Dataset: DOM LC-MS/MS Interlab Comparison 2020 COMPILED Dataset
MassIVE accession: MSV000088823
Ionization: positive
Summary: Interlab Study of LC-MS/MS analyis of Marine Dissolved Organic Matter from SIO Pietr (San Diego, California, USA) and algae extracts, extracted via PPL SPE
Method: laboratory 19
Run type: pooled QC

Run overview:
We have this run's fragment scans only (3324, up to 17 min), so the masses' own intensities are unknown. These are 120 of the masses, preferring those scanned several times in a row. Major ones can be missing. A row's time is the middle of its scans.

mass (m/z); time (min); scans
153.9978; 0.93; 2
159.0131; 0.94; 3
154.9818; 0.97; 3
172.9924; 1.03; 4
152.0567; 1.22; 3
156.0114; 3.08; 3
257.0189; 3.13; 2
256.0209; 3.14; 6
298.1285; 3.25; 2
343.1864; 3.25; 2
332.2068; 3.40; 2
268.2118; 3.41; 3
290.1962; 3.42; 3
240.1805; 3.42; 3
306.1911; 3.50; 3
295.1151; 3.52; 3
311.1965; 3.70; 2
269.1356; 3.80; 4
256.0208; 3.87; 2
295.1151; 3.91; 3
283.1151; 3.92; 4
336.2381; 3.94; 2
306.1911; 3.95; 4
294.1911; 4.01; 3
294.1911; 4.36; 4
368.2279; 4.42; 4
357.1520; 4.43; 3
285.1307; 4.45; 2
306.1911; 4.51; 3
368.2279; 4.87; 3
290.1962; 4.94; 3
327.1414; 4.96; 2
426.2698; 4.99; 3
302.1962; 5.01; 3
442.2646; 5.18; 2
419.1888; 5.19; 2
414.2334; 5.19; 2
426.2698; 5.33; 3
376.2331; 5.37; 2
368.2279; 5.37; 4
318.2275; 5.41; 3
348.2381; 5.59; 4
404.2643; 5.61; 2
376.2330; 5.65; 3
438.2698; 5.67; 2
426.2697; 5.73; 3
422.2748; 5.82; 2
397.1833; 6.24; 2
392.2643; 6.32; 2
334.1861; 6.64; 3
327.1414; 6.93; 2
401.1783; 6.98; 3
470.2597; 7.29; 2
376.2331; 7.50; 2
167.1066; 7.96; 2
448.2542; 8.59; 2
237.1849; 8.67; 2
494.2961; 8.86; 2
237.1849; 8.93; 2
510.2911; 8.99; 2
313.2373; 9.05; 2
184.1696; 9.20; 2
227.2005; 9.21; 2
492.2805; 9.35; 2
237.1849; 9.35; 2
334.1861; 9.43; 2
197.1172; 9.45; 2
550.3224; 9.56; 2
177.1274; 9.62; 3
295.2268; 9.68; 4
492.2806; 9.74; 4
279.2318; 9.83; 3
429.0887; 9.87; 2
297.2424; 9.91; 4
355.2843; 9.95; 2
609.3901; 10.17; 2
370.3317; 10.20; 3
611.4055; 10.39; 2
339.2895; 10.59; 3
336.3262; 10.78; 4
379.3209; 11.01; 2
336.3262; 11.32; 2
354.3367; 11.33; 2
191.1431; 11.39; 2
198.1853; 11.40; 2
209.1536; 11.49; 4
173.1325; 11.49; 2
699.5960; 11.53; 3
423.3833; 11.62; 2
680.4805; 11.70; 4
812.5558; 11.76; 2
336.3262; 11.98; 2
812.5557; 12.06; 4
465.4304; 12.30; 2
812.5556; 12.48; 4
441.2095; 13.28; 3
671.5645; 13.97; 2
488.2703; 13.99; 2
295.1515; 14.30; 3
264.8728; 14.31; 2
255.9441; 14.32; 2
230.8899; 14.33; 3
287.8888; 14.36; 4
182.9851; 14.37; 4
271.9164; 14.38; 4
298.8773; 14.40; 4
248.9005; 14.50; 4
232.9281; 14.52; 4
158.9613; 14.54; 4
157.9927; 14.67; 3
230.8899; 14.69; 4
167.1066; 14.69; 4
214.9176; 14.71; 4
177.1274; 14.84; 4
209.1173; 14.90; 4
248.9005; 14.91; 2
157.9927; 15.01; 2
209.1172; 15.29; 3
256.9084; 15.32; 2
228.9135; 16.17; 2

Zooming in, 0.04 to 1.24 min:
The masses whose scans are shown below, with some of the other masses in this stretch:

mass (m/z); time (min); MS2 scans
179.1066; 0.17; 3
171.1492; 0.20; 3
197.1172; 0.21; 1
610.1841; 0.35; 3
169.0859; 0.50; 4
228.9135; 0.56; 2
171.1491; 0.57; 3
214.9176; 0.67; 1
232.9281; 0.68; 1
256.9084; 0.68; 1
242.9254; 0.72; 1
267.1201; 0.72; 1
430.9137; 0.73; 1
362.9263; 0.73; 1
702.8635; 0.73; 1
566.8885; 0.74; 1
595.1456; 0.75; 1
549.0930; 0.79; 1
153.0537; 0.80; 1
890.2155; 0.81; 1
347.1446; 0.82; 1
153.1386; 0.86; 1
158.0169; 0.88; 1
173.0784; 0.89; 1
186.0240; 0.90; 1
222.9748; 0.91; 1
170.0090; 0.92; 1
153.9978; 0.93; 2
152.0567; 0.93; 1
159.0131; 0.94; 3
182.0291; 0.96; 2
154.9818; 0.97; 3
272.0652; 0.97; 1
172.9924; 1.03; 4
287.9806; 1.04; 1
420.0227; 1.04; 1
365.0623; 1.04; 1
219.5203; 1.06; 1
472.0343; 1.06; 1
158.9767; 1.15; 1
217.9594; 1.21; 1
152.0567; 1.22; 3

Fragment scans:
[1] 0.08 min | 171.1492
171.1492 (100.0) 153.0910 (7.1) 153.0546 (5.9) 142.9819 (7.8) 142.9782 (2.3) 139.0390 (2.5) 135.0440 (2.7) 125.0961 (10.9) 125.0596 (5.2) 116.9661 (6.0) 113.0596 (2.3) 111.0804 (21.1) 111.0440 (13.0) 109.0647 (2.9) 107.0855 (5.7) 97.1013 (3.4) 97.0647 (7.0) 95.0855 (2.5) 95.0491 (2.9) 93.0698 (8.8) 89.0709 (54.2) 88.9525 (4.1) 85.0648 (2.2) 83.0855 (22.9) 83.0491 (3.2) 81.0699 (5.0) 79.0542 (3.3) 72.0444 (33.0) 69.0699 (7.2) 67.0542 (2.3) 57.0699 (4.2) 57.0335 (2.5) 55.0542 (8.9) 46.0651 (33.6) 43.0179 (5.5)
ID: Likely formula C9H18N2O ([M+H]+, ion C9H19N2O+).
Structure candidates for C9H18N2O [M+H]+, most likely first: 3-Cyclohexyl-1,1-dimethylurea, CN(C)C(=O)NC1CCCCC1 0.38; not listed 0.62

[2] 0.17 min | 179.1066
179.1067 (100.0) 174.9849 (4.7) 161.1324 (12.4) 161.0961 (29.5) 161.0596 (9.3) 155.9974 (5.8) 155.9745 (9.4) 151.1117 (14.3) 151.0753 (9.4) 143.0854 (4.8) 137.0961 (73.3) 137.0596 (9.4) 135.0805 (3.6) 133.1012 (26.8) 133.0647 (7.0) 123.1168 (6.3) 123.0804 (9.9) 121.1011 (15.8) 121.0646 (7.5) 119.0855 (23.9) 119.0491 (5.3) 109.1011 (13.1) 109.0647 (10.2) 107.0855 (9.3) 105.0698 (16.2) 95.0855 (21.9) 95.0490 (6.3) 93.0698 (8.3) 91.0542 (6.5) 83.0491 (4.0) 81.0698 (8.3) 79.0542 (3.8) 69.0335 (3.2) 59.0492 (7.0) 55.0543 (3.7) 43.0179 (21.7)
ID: The ion is C11H15O2+. Class: Organooxygen compounds.

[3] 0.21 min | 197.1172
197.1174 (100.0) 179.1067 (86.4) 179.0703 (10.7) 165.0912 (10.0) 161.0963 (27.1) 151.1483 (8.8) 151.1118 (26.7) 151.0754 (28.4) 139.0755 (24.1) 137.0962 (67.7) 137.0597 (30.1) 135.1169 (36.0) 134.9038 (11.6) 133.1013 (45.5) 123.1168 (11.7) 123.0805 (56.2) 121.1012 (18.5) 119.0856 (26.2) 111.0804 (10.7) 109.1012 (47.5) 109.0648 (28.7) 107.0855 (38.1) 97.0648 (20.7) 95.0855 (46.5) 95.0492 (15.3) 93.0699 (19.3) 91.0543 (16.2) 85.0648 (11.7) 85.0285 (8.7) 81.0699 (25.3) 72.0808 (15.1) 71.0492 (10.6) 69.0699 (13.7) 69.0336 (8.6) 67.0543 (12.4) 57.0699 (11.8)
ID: The ion is C11H17O3+.

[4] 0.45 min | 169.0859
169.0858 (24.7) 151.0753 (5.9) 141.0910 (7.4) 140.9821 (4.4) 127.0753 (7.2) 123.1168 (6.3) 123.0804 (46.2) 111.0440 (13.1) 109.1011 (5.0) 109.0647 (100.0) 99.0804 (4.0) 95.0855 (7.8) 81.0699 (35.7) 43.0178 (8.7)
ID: The ion is C9H13O3+.

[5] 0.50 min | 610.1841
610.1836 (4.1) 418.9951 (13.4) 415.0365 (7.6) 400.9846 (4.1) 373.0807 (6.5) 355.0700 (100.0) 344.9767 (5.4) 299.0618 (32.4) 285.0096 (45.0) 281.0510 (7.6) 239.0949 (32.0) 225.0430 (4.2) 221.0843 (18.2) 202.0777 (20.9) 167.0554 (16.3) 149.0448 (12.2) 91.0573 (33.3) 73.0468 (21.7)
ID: Reads as siloxane background ion.

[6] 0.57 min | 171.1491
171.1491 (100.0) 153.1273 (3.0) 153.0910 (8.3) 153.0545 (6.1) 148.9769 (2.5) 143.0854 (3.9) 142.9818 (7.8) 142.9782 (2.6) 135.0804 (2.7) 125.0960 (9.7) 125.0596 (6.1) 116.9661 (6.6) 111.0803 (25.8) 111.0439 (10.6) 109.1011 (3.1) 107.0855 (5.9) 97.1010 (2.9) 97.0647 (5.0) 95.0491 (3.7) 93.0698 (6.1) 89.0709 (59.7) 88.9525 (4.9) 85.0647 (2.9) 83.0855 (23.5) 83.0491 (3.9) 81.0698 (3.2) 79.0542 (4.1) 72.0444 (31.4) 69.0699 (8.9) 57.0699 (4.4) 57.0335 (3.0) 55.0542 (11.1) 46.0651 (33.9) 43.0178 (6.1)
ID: Likely formula C9H18N2O ([M+H]+, ion C9H19N2O+).
Structure candidates for C9H18N2O [M+H]+, most likely first: 3-Cyclohexyl-1,1-dimethylurea, CN(C)C(=O)NC1CCCCC1 0.38; not listed 0.62

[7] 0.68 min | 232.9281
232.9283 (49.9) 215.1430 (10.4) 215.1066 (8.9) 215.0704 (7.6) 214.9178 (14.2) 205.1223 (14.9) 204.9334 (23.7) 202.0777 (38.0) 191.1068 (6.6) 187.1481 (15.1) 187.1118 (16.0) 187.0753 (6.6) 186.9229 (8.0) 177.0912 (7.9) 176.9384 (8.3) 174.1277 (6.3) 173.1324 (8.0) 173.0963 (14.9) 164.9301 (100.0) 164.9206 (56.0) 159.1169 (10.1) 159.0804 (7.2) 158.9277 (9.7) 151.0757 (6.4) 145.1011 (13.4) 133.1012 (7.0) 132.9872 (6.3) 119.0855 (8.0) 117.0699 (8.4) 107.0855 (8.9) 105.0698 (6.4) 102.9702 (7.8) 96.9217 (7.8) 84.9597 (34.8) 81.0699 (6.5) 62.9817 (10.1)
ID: Reads as inorganic or metal-containing ion. This scan alone may not settle the call.

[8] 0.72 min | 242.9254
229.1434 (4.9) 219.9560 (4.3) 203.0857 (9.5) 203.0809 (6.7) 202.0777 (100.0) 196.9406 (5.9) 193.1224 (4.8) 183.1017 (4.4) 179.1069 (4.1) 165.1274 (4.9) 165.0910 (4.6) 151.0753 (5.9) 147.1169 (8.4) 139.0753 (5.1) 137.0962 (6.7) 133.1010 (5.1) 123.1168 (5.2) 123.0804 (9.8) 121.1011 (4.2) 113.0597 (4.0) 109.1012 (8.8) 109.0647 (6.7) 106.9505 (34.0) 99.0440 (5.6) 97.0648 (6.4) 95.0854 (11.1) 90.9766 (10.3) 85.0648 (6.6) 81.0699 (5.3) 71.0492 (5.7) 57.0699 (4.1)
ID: No confident match or formula.

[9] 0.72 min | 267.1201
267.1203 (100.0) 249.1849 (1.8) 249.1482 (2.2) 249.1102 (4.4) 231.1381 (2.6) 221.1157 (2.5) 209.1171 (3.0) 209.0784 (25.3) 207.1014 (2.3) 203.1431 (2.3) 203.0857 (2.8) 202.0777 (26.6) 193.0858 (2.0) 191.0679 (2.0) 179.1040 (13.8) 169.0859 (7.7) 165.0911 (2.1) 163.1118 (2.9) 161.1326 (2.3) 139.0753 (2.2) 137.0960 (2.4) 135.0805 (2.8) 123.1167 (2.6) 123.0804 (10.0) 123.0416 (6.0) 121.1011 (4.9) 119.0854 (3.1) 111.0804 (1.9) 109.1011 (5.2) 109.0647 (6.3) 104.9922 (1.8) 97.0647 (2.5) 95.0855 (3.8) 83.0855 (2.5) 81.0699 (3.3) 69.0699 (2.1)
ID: Likely formula C12H20O5 ([M+Na]+, ion C12H20NaO5+).

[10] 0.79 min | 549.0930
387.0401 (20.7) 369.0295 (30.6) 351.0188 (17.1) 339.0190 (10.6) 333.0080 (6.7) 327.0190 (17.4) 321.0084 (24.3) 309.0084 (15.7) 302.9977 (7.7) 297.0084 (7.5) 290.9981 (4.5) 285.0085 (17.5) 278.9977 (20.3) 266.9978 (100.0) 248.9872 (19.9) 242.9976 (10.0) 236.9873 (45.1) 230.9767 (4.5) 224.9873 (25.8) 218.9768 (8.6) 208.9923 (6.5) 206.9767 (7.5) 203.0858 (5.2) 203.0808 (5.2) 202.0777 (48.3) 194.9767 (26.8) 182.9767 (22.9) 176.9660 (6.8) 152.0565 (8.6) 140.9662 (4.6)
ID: Formula candidates: C17H25O20+ 0.86; C21H27O13P2+ 0.09. Top candidate: [M+H]+ of C17H24O20. Neutral losses: C6H10O5 to 387.0401, C6H12O6 to 369.0295, C12H20O10 to 224.9873.

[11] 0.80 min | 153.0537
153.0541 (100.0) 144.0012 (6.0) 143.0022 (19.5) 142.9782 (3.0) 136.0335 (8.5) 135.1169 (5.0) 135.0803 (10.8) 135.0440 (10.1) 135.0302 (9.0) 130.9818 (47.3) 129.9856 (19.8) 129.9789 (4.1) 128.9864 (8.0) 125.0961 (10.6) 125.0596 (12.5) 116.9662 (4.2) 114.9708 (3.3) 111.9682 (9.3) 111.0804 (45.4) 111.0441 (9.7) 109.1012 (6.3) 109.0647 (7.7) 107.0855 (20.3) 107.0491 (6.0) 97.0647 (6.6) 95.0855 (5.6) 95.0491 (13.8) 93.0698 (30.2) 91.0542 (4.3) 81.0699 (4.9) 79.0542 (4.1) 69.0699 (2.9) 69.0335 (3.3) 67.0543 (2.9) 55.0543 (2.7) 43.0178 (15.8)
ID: Neutral losses: H2O to 135.0440, CO to 125.0596, C2H2O to 111.0441, CO2 to 109.0647. Low-mass fragments fit 125.0596 C7H9O2+, 111.0441 C6H7O2+, 95.0491 C6H7O+, 93.0698 C7H9+, 43.0178 C2H3O+.

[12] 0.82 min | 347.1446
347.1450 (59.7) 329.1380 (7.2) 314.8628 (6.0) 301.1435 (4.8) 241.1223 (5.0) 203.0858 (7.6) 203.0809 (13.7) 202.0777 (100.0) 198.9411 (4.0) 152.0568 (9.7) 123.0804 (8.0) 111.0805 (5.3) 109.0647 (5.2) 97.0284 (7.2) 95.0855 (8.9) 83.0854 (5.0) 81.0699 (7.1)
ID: Low-mass fragments fit 111.0805 C7H11O+, 109.0647 C7H9O+, 97.0284 C5H5O2+, 95.0855 C7H11+, 81.0699 C6H9+.

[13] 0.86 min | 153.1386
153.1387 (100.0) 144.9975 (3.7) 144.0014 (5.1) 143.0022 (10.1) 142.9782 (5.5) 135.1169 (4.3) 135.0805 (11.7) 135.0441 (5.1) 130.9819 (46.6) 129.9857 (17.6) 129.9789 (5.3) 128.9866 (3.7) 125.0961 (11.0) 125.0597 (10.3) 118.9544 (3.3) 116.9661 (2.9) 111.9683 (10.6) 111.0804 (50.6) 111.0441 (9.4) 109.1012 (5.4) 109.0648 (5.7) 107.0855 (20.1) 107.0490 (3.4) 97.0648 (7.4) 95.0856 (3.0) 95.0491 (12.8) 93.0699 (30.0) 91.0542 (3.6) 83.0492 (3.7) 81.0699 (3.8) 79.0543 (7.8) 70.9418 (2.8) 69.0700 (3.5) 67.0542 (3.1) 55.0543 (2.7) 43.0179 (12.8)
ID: Tentative composition C9H17N2+. Another ion of the same compound would help confirm this.

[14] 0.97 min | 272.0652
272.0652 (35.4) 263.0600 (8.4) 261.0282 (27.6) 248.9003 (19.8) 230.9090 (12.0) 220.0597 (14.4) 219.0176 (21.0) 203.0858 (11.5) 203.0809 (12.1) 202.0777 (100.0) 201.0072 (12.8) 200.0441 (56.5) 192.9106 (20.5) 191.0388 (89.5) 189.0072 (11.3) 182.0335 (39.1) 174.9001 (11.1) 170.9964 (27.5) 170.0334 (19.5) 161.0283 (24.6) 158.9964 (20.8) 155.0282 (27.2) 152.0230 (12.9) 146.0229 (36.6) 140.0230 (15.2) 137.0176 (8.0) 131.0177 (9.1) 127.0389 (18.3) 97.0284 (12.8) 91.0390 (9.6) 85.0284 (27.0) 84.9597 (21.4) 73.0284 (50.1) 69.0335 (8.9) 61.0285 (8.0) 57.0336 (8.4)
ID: Neutral losses: C5H8O4 to 140.0230. Low-mass fragments fit 127.0389 C6H7O3+, 97.0284 C5H5O2+, 91.0390 C3H7O3+, 85.0284 C4H5O2+, 73.0284 C3H5O2+.

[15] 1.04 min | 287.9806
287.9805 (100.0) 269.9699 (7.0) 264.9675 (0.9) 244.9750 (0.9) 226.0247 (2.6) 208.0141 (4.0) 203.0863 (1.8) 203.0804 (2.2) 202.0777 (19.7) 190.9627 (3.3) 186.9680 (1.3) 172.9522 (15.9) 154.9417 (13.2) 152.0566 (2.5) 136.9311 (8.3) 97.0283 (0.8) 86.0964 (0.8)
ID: Neutral losses: H2O to 269.9699, HPO3 to 208.0141.

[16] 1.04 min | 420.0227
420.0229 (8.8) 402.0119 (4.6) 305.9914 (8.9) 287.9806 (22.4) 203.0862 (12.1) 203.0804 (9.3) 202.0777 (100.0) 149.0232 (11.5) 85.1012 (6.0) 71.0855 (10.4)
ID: Neutral losses: C5H8O4 to 287.9806. Low-mass fragments fit 85.1012 C6H13+, 71.0855 C5H11+.

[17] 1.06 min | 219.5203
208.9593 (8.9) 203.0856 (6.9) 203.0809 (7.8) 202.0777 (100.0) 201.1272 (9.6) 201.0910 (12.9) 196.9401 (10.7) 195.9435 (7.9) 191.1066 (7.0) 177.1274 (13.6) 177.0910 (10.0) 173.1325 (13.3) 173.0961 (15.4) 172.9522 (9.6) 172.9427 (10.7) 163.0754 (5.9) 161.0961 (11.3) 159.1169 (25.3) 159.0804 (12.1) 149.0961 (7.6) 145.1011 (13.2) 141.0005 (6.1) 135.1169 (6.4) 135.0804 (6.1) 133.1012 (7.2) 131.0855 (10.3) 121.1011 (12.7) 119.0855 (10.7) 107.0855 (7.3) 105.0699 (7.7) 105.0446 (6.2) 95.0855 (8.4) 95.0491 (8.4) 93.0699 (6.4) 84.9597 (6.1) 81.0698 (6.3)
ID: Unassigned.

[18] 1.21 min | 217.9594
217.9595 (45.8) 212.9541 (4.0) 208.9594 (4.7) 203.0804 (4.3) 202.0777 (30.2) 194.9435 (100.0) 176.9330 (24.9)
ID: Reads as salt cluster ion (C4H7NO3NaK2+).

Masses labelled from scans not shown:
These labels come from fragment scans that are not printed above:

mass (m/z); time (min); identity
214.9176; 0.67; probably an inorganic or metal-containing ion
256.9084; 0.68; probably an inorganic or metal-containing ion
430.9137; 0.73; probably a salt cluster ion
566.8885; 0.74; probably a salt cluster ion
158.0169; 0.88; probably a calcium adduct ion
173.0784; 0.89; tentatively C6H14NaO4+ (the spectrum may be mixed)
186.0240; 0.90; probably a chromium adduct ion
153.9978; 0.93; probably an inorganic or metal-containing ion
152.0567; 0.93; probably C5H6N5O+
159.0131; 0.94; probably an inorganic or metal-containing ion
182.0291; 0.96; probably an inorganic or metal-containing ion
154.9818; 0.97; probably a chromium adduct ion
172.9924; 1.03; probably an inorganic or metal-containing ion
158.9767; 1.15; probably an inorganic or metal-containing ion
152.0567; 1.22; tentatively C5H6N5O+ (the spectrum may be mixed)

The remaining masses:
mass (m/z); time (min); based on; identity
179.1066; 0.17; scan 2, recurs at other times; C11H15O2+ (perhaps background, or a peak's tail)
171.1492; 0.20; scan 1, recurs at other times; probably C9H18N2O [M+H]+ (perhaps background, or a peak's tail)
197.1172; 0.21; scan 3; C11H17O3+
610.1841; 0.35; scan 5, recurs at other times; probably a siloxane background ion (perhaps background, or a peak's tail)
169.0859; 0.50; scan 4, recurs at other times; C9H13O3+ (perhaps background, or a peak's tail)
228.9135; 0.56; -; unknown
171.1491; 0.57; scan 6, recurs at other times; probably C9H18N2O [M+H]+ (perhaps background, or a peak's tail)
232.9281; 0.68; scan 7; probably an inorganic or metal-containing ion
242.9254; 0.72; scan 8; unknown
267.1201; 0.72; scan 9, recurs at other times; probably C12H20O5 [M+Na]+ (perhaps background, or a peak's tail)
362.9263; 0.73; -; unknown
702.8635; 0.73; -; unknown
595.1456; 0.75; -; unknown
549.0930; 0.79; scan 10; unknown
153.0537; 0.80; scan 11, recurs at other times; unknown (perhaps background, or a peak's tail)
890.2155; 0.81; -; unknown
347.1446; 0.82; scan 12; unknown
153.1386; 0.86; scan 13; tentatively C9H17N2+
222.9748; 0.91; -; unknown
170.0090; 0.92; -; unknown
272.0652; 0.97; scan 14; unknown
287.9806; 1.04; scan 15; unknown
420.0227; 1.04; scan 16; unknown
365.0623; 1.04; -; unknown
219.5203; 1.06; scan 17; unknown
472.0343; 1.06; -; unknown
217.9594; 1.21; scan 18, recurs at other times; probably a salt cluster ion (perhaps background, or a peak's tail)